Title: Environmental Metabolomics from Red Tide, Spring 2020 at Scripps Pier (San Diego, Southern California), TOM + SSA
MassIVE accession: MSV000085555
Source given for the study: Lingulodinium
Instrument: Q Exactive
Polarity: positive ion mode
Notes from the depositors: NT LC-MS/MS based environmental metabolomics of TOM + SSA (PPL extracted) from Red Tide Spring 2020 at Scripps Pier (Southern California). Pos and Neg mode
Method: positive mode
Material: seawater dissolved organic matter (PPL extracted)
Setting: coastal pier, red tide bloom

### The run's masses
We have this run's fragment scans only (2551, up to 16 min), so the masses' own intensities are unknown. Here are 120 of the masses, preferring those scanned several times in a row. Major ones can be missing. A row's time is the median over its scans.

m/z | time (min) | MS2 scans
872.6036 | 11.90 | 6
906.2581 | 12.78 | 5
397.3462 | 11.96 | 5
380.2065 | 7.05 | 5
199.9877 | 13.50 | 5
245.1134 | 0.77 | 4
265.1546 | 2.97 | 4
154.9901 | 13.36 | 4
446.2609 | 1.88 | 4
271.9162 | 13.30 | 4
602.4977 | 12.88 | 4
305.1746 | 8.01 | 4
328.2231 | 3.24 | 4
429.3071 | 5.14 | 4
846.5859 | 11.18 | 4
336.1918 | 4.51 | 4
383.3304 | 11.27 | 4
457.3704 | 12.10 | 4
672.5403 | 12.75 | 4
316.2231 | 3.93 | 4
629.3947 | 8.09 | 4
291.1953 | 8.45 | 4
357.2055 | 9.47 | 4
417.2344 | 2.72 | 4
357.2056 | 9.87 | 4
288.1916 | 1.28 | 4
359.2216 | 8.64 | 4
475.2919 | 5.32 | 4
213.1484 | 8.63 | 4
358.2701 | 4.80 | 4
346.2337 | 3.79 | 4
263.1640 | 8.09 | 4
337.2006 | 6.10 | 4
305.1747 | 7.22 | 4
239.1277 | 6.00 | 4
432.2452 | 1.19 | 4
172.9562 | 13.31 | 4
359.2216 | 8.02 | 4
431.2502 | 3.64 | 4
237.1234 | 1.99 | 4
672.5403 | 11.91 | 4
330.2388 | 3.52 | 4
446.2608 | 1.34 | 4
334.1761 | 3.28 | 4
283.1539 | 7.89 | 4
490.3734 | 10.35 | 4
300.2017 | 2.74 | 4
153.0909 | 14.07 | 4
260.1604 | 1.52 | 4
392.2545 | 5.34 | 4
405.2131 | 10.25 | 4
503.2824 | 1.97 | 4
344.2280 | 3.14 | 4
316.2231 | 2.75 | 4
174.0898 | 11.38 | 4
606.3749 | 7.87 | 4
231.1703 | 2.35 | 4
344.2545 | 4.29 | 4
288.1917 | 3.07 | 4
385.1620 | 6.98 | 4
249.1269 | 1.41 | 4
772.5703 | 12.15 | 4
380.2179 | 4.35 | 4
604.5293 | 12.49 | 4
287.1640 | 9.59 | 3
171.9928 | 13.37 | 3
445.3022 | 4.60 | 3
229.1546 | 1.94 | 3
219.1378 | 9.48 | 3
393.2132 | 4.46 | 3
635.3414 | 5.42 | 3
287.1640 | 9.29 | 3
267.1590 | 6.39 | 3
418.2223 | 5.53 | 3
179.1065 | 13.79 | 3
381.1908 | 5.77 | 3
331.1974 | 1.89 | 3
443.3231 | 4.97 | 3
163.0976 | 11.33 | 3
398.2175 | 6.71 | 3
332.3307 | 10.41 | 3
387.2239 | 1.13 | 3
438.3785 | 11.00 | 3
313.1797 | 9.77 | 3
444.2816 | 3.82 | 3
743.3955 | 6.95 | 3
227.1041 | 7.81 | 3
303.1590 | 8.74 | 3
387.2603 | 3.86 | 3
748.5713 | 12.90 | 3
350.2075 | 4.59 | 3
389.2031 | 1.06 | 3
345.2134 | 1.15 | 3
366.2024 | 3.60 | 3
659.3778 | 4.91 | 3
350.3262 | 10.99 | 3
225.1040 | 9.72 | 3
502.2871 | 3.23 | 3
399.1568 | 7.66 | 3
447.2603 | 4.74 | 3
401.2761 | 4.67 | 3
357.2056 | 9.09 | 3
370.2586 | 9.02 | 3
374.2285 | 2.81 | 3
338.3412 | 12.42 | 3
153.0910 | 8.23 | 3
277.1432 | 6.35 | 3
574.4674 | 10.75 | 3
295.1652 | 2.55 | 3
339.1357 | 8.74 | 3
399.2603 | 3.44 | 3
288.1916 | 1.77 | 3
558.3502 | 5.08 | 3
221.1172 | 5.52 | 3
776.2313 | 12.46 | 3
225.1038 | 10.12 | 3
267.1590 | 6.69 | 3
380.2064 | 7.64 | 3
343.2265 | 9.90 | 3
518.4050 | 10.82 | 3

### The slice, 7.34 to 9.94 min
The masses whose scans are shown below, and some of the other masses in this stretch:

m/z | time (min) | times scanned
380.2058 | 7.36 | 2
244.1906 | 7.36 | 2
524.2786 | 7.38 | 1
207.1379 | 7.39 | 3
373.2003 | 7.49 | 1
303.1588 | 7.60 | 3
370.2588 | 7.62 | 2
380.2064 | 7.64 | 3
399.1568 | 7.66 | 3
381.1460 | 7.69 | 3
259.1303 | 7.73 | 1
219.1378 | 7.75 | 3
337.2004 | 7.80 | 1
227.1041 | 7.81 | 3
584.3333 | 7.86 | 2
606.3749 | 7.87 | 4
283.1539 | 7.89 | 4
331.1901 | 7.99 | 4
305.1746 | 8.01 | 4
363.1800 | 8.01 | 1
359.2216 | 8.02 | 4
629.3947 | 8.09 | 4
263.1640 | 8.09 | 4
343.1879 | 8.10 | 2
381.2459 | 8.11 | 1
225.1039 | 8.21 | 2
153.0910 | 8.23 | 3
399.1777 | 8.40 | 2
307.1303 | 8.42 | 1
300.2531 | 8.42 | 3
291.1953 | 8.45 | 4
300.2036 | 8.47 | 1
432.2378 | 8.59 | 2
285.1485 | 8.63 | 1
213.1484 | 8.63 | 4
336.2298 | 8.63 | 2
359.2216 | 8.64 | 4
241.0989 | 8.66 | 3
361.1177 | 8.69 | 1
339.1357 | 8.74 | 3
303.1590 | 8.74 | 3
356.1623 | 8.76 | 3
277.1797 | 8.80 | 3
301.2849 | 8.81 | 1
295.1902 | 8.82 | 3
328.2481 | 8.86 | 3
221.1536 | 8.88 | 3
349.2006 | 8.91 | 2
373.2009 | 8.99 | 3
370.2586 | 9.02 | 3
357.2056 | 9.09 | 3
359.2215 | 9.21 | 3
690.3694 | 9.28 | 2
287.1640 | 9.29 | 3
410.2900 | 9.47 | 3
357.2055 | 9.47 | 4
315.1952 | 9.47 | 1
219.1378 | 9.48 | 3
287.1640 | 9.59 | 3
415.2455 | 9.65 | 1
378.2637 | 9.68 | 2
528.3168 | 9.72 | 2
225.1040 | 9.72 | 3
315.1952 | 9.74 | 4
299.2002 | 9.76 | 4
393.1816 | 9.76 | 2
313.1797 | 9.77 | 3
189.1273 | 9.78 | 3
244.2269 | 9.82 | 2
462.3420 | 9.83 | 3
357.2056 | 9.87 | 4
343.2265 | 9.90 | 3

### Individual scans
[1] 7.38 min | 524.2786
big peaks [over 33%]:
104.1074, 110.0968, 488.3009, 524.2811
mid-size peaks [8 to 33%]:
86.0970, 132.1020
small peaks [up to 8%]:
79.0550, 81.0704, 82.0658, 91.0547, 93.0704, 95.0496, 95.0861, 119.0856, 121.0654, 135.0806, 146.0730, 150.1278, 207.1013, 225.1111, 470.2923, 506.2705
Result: Low-mass fragments fit 150.1278 C10H16N+, 132.1020 C6H14NO2+, 110.0968 C7H12N+, 104.1074 C5H14NO+, 93.0704 C7H9+, 86.0970 C5H12N+. Commonly read as 104.1074 (choline), though other structures fit. No confident formula. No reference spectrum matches.

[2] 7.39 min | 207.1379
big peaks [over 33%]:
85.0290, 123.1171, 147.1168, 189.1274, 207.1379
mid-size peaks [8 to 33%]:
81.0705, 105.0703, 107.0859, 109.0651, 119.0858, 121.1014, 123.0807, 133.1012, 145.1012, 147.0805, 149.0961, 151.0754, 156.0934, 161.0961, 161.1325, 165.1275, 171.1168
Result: Composition C13H19O2+; not identified further.
Assigned peaks: 207.1379 C13H19O2+ (precursor); 189.1274 C13H17O+ loss of H2O; 171.1168 C13H15+ loss of 2 H2O; 165.1275 C11H17O+ loss of C2H2O; 161.1325 C12H17+ loss of CH2O2; 161.0961 C11H13O+ loss of C2H6O; 156.0934 C12H12+•; 151.0754 C9H11O2+ loss of C4H8; 149.0961 C10H13O+ loss of C3H6O; 147.1168 C11H15+ loss of C2H4O2; 147.0805 C10H11O+ loss of C3H8O; 145.1012 C11H13+ loss of C2H6O2; 133.1012 C10H13+ loss of C3H6O2; 123.1171 C9H15+ loss of C4H4O2; 123.0807 C8H11O+ loss of C5H8O; 121.1014 C9H13+ loss of C4H6O2; 119.0858 C9H11+ loss of C4H8O2; 109.0651 C7H9O+ loss of C6H10O; 107.0859 C8H11+ loss of C5H8O2; 105.0703 C8H9+ loss of C5H10O2; 85.0290 C4H5O2+ loss of C9H14; 81.0705 C6H9+ loss of C7H10O2

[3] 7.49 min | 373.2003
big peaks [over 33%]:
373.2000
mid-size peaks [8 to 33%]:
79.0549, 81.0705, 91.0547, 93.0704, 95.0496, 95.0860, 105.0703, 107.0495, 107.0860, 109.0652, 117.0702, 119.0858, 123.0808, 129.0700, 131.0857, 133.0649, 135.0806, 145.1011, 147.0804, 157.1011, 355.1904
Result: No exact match. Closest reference: Canrenoic acid, CC12CCC(=O)C=C1C=CC1C2CCC2(C)C1CCC2(O)CCC(=O)O ([M+H]+ 359.2217), shifted by +13.9793 (+O -H2). 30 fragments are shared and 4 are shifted. That gives C22H28O5 ([M+H]+). Treat the relationship as a lead only.
Assigned peaks: 373.2000 C22H29O5+ (precursor); 157.1011 C12H13+; 147.0804 C10H11O+; 145.1011 C11H13+; 135.0806 C9H11O+; 133.0649 C9H9O+; 131.0857 C10H11+; 129.0700 C10H9+; 123.0808 C8H11O+; 119.0858 C9H11+; 117.0702 C9H9+; 109.0652 C7H9O+; 107.0860 C8H11+; 107.0495 C7H7O+; 105.0703 C8H9+; 95.0860 C7H11+; 95.0496 C6H7O+; 93.0704 C7H9+; 91.0547 C7H7+; 81.0705 C6H9+; 79.0549 C6H7+

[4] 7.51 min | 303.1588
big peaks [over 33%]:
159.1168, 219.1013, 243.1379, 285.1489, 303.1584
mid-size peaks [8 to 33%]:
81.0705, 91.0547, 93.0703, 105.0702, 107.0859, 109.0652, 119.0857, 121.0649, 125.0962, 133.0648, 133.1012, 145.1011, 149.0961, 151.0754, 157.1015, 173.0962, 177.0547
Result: Composition C18H23O4+; not identified further.
Assigned peaks: 303.1584 C18H23O4+ (precursor); 285.1489 C18H21O3+ loss of H2O; 243.1379 C16H19O2+ loss of C2H4O2; 219.1013 C13H15O3+ loss of C5H8O; 177.0547 C10H9O3+ loss of C8H14O; 173.0962 C12H13O+ loss of C6H10O3; 159.1168 C12H15+ loss of C6H8O4; 157.1015 C12H13+ loss of C6H10O4; 151.0754 C9H11O2+ loss of C9H12O2; 149.0961 C10H13O+ loss of C8H10O3; 145.1011 C11H13+ loss of C7H10O4; 133.1012 C10H13+ loss of C8H10O4; 133.0648 C9H9O+ loss of C9H14O3; 125.0962 C8H13O+ loss of C10H10O3; 121.0649 C8H9O+ loss of C10H14O3; 119.0857 C9H11+ loss of C9H12O4; 109.0652 C7H9O+ loss of C11H14O3; 107.0859 C8H11+ loss of C10H12O4; 105.0702 C8H9+ loss of C10H14O4; 93.0703 C7H9+; 91.0547 C7H7+; 81.0705 C6H9+

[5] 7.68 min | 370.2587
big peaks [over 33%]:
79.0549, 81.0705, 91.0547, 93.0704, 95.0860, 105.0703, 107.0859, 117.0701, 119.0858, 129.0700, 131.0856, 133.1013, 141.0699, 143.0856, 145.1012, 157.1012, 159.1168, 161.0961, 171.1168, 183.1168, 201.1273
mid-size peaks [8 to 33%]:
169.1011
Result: Level 3: related to the [M+NH4]+ ion of 7-hydroxy-1,4a-dimethyl-9-oxo-7-propan-2-yl-2,3,4,4b,5,6,10,10a-octahydrophenanthrene-1-carboxylic acid, CC(C)C1(O)C=C2C(=O)CC3C(C)(C(=O)O)CCCC3(C)C2CC1, with +H2O (+18.0106 Da). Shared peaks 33, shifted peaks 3. Ion formula C20H36NO5+. The formula is firmer than the structure.
Assigned peaks: 201.1273 C14H17O+; 183.1168 C14H15+; 171.1168 C13H15+; 169.1011 C13H13+; 161.0961 C11H13O+; 159.1168 C12H15+; 157.1012 C12H13+; 145.1012 C11H13+; 143.0856 C11H11+; 133.1013 C10H13+; 131.0856 C10H11+; 129.0700 C10H9+; 119.0858 C9H11+; 117.0701 C9H9+; 107.0859 C8H11+; 105.0703 C8H9+; 95.0860 C7H11+; 93.0704 C7H9+; 91.0547 C7H7+; 81.0705 C6H9+; 79.0549 C6H7+

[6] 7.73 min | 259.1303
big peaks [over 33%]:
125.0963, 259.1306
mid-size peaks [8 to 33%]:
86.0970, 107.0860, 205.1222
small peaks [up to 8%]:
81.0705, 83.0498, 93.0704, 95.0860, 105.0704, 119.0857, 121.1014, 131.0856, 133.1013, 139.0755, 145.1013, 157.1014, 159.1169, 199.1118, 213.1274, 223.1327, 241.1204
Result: Low-mass fragments fit 159.1169 C12H15+, 145.1013 C11H13+, 133.1013 C10H13+, 131.0856 C10H11+, 125.0963 C8H13O+, 121.1014 C9H13+, 119.0857 C9H11+, 107.0860 C8H11+, 105.0704 C8H9+, 95.0860 C7H11+, 93.0704 C7H9+, 86.0970 C5H12N+, 83.0498 C5H7O+, 81.0705 C6H9+. Commonly read as 86.0970 (leucine or isoleucine immonium), though other structures fit. No confident formula. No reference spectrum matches.

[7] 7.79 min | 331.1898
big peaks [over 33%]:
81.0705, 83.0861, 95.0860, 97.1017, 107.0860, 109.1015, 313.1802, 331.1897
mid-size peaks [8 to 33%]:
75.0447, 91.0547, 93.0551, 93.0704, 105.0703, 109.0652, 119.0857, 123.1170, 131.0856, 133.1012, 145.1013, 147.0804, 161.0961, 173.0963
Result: Composition C20H27O4+; not identified further.
Assigned peaks: 331.1897 C20H27O4+ (precursor); 313.1802 C20H25O3+ loss of H2O; 173.0963 C12H13O+ loss of C8H14O3; 161.0961 C11H13O+ loss of C9H14O3; 147.0804 C10H11O+ loss of C10H16O3; 145.1013 C11H13+ loss of C9H14O4; 133.1012 C10H13+ loss of C10H14O4; 131.0856 C10H11+; 123.1170 C9H15+; 119.0857 C9H11+; 109.1015 C8H13+; 109.0652 C7H9O+; 107.0860 C8H11+; 105.0703 C8H9+; 97.1017 C7H13+; 95.0860 C7H11+; 93.0704 C7H9+; 93.0551 C3H9O3+; 91.0547 C7H7+; 83.0861 C6H11+; 81.0705 C6H9+; 75.0447 C3H7O2+

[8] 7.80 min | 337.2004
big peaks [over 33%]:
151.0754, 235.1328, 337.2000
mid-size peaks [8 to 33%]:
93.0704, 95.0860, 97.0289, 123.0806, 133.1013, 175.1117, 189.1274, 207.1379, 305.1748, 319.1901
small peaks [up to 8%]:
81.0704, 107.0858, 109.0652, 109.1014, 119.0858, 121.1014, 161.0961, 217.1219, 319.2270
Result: Composition C19H29O5+; not identified further.
Assigned peaks: 337.2000 C19H29O5+ (precursor); 319.1901 C19H27O4+ loss of H2O; 305.1748 C18H25O4+ loss of CH4O; 235.1328 C14H19O3+ loss of C5H10O2; 217.1219 C14H17O2+ loss of C5H12O3; 207.1379 C13H19O2+ loss of C6H10O3; 189.1274 C13H17O+ loss of C6H12O4; 175.1117 C12H15O+ loss of C7H14O4; 161.0961 C11H13O+ loss of C8H16O4; 151.0754 C9H11O2+ loss of C10H18O3; 133.1013 C10H13+; 123.0806 C8H11O+; 121.1014 C9H13+; 119.0858 C9H11+; 109.1014 C8H13+; 109.0652 C7H9O+; 107.0858 C8H11+; 97.0289 C5H5O2+; 95.0860 C7H11+; 93.0704 C7H9+; 81.0704 C6H9+

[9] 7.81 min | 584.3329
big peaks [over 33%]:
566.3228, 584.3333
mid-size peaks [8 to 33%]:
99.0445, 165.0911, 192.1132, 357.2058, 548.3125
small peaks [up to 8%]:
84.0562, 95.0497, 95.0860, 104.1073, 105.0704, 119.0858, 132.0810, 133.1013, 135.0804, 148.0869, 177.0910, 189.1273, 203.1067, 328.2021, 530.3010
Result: Composition C32H46N3O7+; not identified further.
Structure candidates for C32H45N3O7 [M+H]+, most likely first: CCNC(CCC1=CCNC(N)=C1)COc1cc(C2CC(O)CC(CCc3ccc(O)c(OC)c3)O2)cc(OC)c1O 0.10; other 0.90
Assigned peaks: 584.3333 C32H46N3O7+ (precursor); 566.3228 C32H44N3O6+ loss of H2O; 548.3125 C32H42N3O5+ loss of 2 H2O; 530.3010 C32H40N3O4+ loss of 3 H2O; 357.2058 C22H29O4+; 328.2021 C19H26N3O2+; 203.1067 C13H15O2+; 192.1132 C10H14N3O+; 189.1273 C13H17O+; 177.0910 C11H13O2+; 165.0911 C10H13O2+; 148.0869 C8H10N3+; 135.0804 C9H11O+; 133.1013 C10H13+; 132.0810 C9H10N+; 119.0858 C9H11+; 105.0704 C8H9+; 104.1073 C5H14NO+; 99.0445 C5H7O2+; 95.0860 C7H11+; 95.0497 C6H7O+; 84.0562 C3H6N3+

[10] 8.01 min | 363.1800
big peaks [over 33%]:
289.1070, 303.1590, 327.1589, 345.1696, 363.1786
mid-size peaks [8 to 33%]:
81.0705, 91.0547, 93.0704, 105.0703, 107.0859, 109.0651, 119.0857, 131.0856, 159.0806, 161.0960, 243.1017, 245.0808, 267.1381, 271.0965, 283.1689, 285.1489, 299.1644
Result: Likely formula C20H26O6 ([M+H]+, ion C20H27O6+). This scan alone may not settle the call.
Structure candidates for C20H26O6 [M+H]+, most likely first: Enmein, C=C1C(=O)C23CC1CCC2C12COC(O)C1C(C)(C)C(O)CC2OC3=O 0.11; CC1COC2CC34C5CC(C(C)(C)C)C36CC(=O)OC6OC4(C(=O)O5)C12 0.04; Nodosin, C=C1C(=O)C23CC1CC(O)C2C12COC(O)C1C(C)(C)CCC2OC3=O 0.03; other 0.82
Assigned peaks: 363.1786 C20H27O6+ (precursor); 345.1696 C20H25O5+ loss of H2O; 327.1589 C20H23O4+ loss of 2 H2O; 303.1590 C18H23O4+ loss of C2H4O2; 299.1644 C19H23O3+ loss of CH2O2 + H2O; 289.1070 C16H17O5+ loss of C4H10O; 285.1489 C18H21O3+ loss of C2H6O3; 283.1689 C19H23O2+ loss of CH4O4; 267.1381 C18H19O2+; 245.0808 C14H13O4+ loss of C6H14O2; 243.1017 C15H15O3+ loss of C5H12O3; 161.0960 C11H13O+; 159.0806 C11H11O+; 131.0856 C10H11+; 119.0857 C9H11+; 109.0651 C7H9O+; 107.0859 C8H11+; 105.0703 C8H9+; 93.0704 C7H9+; 91.0547 C7H7+; 81.0705 C6H9+

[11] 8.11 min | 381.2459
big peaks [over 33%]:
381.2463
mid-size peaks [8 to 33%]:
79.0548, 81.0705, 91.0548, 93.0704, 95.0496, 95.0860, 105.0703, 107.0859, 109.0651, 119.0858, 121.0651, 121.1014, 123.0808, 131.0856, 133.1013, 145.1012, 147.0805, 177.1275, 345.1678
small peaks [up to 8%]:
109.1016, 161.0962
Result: Low-mass fragments fit 145.1012 C11H13+, 133.1013 C10H13+, 131.0856 C10H11+, 123.0808 C8H11O+, 121.1014 C9H13+, 121.0651 C8H9O+, 119.0858 C9H11+, 109.1016 C8H13+, 109.0651 C7H9O+, 107.0859 C8H11+, 105.0703 C8H9+, 95.0860 C7H11+, 95.0496 C6H7O+, 93.0704 C7H9+, 91.0548 C7H7+, 81.0705 C6H9+, 79.0548 C6H7+. Commonly read as 91.0548 (benzyl or tropylium), though other structures fit. No confident formula. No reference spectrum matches.

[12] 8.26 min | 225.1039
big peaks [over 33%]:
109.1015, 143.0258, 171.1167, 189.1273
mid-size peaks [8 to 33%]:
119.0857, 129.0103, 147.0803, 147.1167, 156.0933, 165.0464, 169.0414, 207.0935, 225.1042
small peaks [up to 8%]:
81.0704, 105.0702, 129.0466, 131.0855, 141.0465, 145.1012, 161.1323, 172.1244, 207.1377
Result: Likely formula C13H17ClO ([M+H]+, ion C13H18ClO+).
Assigned peaks: 225.1042 C13H18ClO+ (precursor); 207.0935 C13H16Cl+ loss of H2O; 189.1273 C13H17O+ loss of HCl; 171.1167 C13H15+; 169.0414 C9H10ClO+ loss of C4H8; 165.0464 C10H10Cl+ loss of C3H8O; 161.1323 C12H17+ loss of CHClO; 147.1167 C11H15+ loss of C2H3ClO; 147.0803 C10H11O+ loss of C3H7Cl; 145.1012 C11H13+ loss of C2H5ClO; 143.0258 C7H8ClO+ loss of C6H10; 141.0465 C8H10Cl+ loss of C5H8O; 131.0855 C10H11+ loss of C3H7ClO; 129.0466 C7H10Cl+ loss of C6H8O; 129.0103 C6H6ClO+ loss of C7H12; 119.0857 C9H11+ loss of C4H7ClO; 109.1015 C8H13+ loss of C5H5ClO; 105.0702 C8H9+ loss of C5H9ClO; 81.0704 C6H9+ loss of C7H9ClO

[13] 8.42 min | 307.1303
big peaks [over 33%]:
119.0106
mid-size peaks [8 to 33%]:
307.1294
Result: Tentative composition C15H24KO4+. Another ion of the same compound would help confirm this.

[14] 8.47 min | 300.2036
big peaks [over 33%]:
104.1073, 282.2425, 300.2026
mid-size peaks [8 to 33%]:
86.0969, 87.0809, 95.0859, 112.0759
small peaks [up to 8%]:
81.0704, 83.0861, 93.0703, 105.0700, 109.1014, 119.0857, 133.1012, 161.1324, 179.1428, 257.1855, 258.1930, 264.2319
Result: Low-mass fragments fit 161.1324 C12H17+, 112.0759 C6H10NO+, 104.1073 C5H14NO+, 95.0859 C7H11+, 87.0809 C5H11O+, 86.0969 C5H12N+, 81.0704 C6H9+. Commonly read as 104.1073 (choline), 86.0969 (leucine or isoleucine immonium), though other structures fit. No confident formula. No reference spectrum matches.

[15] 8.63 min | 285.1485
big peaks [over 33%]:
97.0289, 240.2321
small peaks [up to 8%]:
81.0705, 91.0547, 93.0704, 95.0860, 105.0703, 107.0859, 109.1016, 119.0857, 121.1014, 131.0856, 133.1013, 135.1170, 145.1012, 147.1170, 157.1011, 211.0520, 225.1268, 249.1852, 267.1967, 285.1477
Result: Tentative composition C18H21O3+.
Assigned peaks: 285.1477 C18H21O3+ (precursor); 97.0289 C5H5O2+ loss of C13H16O; 95.0860 C7H11+ loss of C11H10O3

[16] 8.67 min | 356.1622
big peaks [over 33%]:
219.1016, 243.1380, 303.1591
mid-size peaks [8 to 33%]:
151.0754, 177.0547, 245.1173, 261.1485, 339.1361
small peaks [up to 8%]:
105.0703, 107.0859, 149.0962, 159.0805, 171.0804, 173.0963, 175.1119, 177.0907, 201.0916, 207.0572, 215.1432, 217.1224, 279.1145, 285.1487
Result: Tentative composition C18H27ClNO4+.
Assigned peaks: 339.1361 C18H24ClO4+ loss of NH3; 279.1145 C16H20ClO2+ loss of C2H7NO2; 261.1485 C16H21O3+ loss of C2H6ClNO; 245.1173 C15H17O3+; 243.1380 C16H19O2+; 219.1016 C13H15O3+ loss of C5H12ClNO; 215.1432 C15H19O+ loss of C3H8ClNO3; 177.0907 C11H13O2+ loss of C7H14ClNO2; 177.0547 C10H9O3+ loss of C8H18ClNO; 173.0963 C12H13O+ loss of C6H14ClNO3; 171.0804 C12H11O+; 151.0754 C9H11O2+; 149.0962 C10H13O+; 105.0703 C8H9+

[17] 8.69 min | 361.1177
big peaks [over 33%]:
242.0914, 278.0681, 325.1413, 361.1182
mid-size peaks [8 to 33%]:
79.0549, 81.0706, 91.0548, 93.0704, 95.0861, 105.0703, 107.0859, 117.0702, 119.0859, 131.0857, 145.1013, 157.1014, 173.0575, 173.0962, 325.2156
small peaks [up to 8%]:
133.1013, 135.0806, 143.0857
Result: Tentative composition C18H23ClNaO4+. Another ion of the same compound would help confirm this.
Assigned peaks: 361.1182 C18H23ClNaO4+ (precursor); 325.1413 C18H22NaO4+ loss of HCl; 278.0681 C13H16ClNaO3+•; 242.0914 C13H15NaO3+•; 173.0962 C12H13O+ loss of C6H10ClNaO3; 173.0575 C9H10NaO2+ loss of C9H13ClO2; 157.1014 C12H13+; 145.1013 C11H13+; 143.0857 C11H11+; 135.0806 C9H11O+; 133.1013 C10H13+; 131.0857 C10H11+; 119.0859 C9H11+; 117.0702 C9H9+; 107.0859 C8H11+; 105.0703 C8H9+; 95.0861 C7H11+; 93.0704 C7H9+; 91.0548 C7H7+; 81.0706 C6H9+; 79.0549 C6H7+

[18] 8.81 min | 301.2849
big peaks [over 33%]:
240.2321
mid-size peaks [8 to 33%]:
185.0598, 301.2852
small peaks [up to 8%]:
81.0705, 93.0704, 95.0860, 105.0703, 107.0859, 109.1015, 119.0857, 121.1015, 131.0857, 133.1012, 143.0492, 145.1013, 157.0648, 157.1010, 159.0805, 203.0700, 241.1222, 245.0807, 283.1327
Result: Likely formula C17H36N2O2 ([M+H]+, ion C17H37N2O2+).
Structure candidates for C17H36N2O2 [M+H]+, most likely first: lauramidopropyl dimethylamine oxide, CCCCCCCCCCCC(=O)NCCC[N+](C)(C)[O-] 0.49; other 0.51
Assigned peaks: 301.2852 C17H37N2O2+ (precursor); 240.2321 C15H30NO+ loss of C2H7NO; 95.0860 C7H11+

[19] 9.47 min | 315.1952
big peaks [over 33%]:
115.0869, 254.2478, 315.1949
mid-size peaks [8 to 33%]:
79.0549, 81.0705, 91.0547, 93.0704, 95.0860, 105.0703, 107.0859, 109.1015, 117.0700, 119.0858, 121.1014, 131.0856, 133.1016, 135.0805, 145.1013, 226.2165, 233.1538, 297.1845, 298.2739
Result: Composition C20H27O3+; not identified further.
Assigned peaks: 315.1949 C20H27O3+ (precursor); 297.1845 C20H25O2+ loss of H2O; 233.1538 C15H21O2+ loss of C5H6O; 145.1013 C11H13+ loss of C9H14O3; 135.0805 C9H11O+ loss of C11H16O2; 133.1016 C10H13+ loss of C10H14O3; 131.0856 C10H11+ loss of C10H16O3; 121.1014 C9H13+ loss of C11H14O3; 119.0858 C9H11+ loss of C11H16O3; 117.0700 C9H9+ loss of C11H18O3; 109.1015 C8H13+; 107.0859 C8H11+; 105.0703 C8H9+; 95.0860 C7H11+; 93.0704 C7H9+; 91.0547 C7H7+; 81.0705 C6H9+; 79.0549 C6H7+

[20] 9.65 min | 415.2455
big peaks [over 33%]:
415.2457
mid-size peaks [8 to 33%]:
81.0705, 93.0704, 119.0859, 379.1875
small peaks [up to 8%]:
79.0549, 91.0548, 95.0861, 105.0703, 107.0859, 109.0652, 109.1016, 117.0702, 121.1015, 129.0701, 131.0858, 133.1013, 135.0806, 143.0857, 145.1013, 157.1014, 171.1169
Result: Likely formula C23H36O5 ([M+Na]+, ion C23H36NaO5+).
Assigned peaks: 415.2457 C23H36NaO5+ (precursor); 171.1169 C13H15+; 157.1014 C12H13+; 145.1013 C11H13+; 143.0857 C11H11+; 135.0806 C9H11O+; 133.1013 C10H13+; 131.0858 C10H11+; 129.0701 C10H9+; 121.1015 C9H13+; 119.0859 C9H11+; 117.0702 C9H9+; 109.1016 C8H13+; 109.0652 C7H9O+; 107.0859 C8H11+; 105.0703 C8H9+; 95.0861 C7H11+; 93.0704 C7H9+; 91.0548 C7H7+; 81.0705 C6H9+; 79.0549 C6H7+

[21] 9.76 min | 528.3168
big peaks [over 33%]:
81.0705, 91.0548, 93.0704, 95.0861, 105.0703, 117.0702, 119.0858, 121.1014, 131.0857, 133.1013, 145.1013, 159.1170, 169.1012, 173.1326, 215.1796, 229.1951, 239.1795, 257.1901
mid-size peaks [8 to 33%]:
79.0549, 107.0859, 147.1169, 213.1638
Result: Tentative composition C27H46NO9+.
Assigned peaks: 257.1901 C18H25O+; 239.1795 C18H23+; 229.1951 C17H25+; 215.1796 C16H23+; 213.1638 C16H21+; 173.1326 C13H17+; 169.1012 C13H13+; 159.1170 C12H15+; 147.1169 C11H15+; 145.1013 C11H13+; 133.1013 C10H13+; 131.0857 C10H11+; 121.1014 C9H13+; 119.0858 C9H11+; 117.0702 C9H9+; 107.0859 C8H11+; 105.0703 C8H9+; 95.0861 C7H11+; 93.0704 C7H9+; 91.0548 C7H7+; 81.0705 C6H9+; 79.0549 C6H7+

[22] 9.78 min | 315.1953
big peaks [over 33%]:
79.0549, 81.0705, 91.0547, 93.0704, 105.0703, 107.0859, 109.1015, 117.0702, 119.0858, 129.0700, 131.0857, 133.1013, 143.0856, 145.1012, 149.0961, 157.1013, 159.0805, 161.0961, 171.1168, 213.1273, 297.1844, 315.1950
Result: Composition C20H27O3+; not identified further.
Assigned peaks: 315.1950 C20H27O3+ (precursor); 297.1844 C20H25O2+ loss of H2O; 213.1273 C15H17O+ loss of C5H10O2; 171.1168 C13H15+ loss of C7H12O3; 161.0961 C11H13O+ loss of C9H14O2; 159.0805 C11H11O+ loss of C9H16O2; 157.1013 C12H13+ loss of C8H14O3; 149.0961 C10H13O+ loss of C10H14O2; 145.1012 C11H13+ loss of C9H14O3; 143.0856 C11H11+ loss of C9H16O3; 133.1013 C10H13+ loss of C10H14O3; 131.0857 C10H11+ loss of C10H16O3; 129.0700 C10H9+ loss of C10H18O3; 119.0858 C9H11+ loss of C11H16O3; 117.0702 C9H9+ loss of C11H18O3; 109.1015 C8H13+; 107.0859 C8H11+; 105.0703 C8H9+; 93.0704 C7H9+; 91.0547 C7H7+; 81.0705 C6H9+; 79.0549 C6H7+

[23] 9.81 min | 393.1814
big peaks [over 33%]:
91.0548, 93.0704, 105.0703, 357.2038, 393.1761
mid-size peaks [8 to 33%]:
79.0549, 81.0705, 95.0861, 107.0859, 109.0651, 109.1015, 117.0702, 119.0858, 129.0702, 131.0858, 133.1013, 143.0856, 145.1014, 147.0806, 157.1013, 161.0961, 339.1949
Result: Tentative composition C20H31ClNaO4+. This scan alone may not settle the call.
Assigned peaks: 357.2038 C20H30NaO4+ loss of HCl; 161.0961 C11H13O+; 157.1013 C12H13+; 147.0806 C10H11O+; 145.1014 C11H13+; 143.0856 C11H11+; 133.1013 C10H13+; 131.0858 C10H11+; 129.0702 C10H9+; 119.0858 C9H11+; 117.0702 C9H9+; 109.1015 C8H13+; 109.0651 C7H9O+; 107.0859 C8H11+; 105.0703 C8H9+; 95.0861 C7H11+; 93.0704 C7H9+; 91.0548 C7H7+; 81.0705 C6H9+; 79.0549 C6H7+

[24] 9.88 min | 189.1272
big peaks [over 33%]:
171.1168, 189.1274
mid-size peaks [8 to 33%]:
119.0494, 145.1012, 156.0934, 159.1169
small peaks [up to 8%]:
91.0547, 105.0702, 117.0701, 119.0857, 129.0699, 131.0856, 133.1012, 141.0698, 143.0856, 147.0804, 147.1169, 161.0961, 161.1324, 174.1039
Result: Composition C13H17O+; not identified further.
Assigned peaks: 189.1274 C13H17O+ (precursor); 171.1168 C13H15+ loss of H2O; 159.1169 C12H15+ loss of CH2O; 156.0934 C12H12+•; 147.1169 C11H15+ loss of C2H2O; 147.0804 C10H11O+ loss of C3H6; 145.1012 C11H13+ loss of C2H4O; 143.0856 C11H11+ loss of C2H6O; 133.1012 C10H13+ loss of C3H4O; 119.0857 C9H11+ loss of C4H6O; 119.0494 C8H7O+ loss of C5H10; 105.0702 C8H9+ loss of C5H8O

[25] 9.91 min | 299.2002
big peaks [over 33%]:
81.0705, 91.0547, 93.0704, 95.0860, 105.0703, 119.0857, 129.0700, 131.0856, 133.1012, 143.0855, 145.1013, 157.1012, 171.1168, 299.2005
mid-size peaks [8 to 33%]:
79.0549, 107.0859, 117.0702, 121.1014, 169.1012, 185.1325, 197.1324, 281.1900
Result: Composition C20H27O2+; not identified further.
Assigned peaks: 299.2005 C20H27O2+ (precursor); 281.1900 C20H25O+ loss of H2O; 197.1324 C15H17+ loss of C5H10O2; 185.1325 C14H17+ loss of C6H10O2; 171.1168 C13H15+ loss of C7H12O2; 169.1012 C13H13+ loss of C7H14O2; 157.1012 C12H13+ loss of C8H14O2; 145.1013 C11H13+ loss of C9H14O2; 143.0855 C11H11+ loss of C9H16O2; 133.1012 C10H13+ loss of C10H14O2; 131.0856 C10H11+ loss of C10H16O2; 129.0700 C10H9+ loss of C10H18O2; 121.1014 C9H13+ loss of C11H14O2; 119.0857 C9H11+ loss of C11H16O2; 117.0702 C9H9+ loss of C11H18O2; 107.0859 C8H11+ loss of C12H16O2; 105.0703 C8H9+ loss of C12H18O2; 95.0860 C7H11+; 93.0704 C7H9+; 91.0547 C7H7+; 81.0705 C6H9+; 79.0549 C6H7+

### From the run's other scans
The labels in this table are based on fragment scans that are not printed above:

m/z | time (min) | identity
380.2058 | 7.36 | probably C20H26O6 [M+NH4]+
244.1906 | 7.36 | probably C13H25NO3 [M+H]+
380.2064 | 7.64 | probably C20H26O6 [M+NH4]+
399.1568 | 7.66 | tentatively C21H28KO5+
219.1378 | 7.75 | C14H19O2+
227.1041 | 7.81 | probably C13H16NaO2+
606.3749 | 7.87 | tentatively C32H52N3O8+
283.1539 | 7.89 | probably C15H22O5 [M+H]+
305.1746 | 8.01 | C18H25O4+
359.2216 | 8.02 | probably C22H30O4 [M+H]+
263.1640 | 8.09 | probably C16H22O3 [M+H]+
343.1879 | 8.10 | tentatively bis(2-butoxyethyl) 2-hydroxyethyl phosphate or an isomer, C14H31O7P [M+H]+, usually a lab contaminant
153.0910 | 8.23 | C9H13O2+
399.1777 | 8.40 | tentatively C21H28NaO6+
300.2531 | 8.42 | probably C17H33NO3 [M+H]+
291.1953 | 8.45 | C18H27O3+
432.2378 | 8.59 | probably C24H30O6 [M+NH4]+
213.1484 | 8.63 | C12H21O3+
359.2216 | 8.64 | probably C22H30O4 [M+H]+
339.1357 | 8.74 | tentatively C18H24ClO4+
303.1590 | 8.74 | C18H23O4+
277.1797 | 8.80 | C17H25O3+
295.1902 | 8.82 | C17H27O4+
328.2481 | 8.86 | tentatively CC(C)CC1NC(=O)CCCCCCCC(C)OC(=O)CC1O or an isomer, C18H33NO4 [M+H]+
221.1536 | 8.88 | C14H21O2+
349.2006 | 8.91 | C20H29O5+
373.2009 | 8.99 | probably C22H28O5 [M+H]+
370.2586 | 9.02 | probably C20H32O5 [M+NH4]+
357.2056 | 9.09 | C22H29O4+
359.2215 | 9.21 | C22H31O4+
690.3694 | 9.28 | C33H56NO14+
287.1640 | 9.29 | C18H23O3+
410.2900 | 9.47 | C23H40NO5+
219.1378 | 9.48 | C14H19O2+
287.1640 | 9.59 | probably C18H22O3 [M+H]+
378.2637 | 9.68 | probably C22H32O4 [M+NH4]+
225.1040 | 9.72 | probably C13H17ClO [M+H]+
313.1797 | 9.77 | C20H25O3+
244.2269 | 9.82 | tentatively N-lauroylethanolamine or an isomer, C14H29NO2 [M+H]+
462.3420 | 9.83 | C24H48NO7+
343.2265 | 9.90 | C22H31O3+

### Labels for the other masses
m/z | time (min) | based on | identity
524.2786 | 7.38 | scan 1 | not assigned
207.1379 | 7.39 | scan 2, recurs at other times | C13H19O2+ (perhaps background, or a peak's tail)
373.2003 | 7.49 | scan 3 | probably C22H28O5 [M+H]+
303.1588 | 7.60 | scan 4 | C18H23O4+
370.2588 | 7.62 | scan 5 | C20H36NO5+
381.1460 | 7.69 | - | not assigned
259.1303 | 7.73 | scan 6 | not assigned
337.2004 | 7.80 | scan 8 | C19H29O5+
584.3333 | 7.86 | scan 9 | C32H46N3O7+
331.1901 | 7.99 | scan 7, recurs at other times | C20H27O4+ (perhaps background, or a peak's tail)
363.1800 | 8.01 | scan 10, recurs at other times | probably C20H26O6 [M+H]+ (perhaps background, or a peak's tail)
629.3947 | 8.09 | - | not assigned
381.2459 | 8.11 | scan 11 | not assigned
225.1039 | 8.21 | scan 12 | probably C13H17ClO [M+H]+
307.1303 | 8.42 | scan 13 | tentatively C15H24KO4+
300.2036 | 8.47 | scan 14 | not assigned
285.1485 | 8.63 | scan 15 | tentatively C18H21O3+
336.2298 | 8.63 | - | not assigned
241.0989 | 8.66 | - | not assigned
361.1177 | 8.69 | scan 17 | tentatively C18H23ClNaO4+
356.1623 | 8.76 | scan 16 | tentatively C18H27ClNO4+
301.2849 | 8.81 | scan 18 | probably C17H36N2O2 [M+H]+
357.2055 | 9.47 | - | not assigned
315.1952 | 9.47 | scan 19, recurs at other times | C20H27O3+ (perhaps background, or a peak's tail)
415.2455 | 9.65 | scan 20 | probably C23H36O5 [M+Na]+
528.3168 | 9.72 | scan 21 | tentatively C27H46NO9+
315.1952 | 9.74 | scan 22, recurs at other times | C20H27O3+ (perhaps background, or a peak's tail)
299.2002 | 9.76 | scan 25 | C20H27O2+
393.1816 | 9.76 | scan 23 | tentatively C20H31ClNaO4+
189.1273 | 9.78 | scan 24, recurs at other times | C13H17O+ (perhaps background, or a peak's tail)
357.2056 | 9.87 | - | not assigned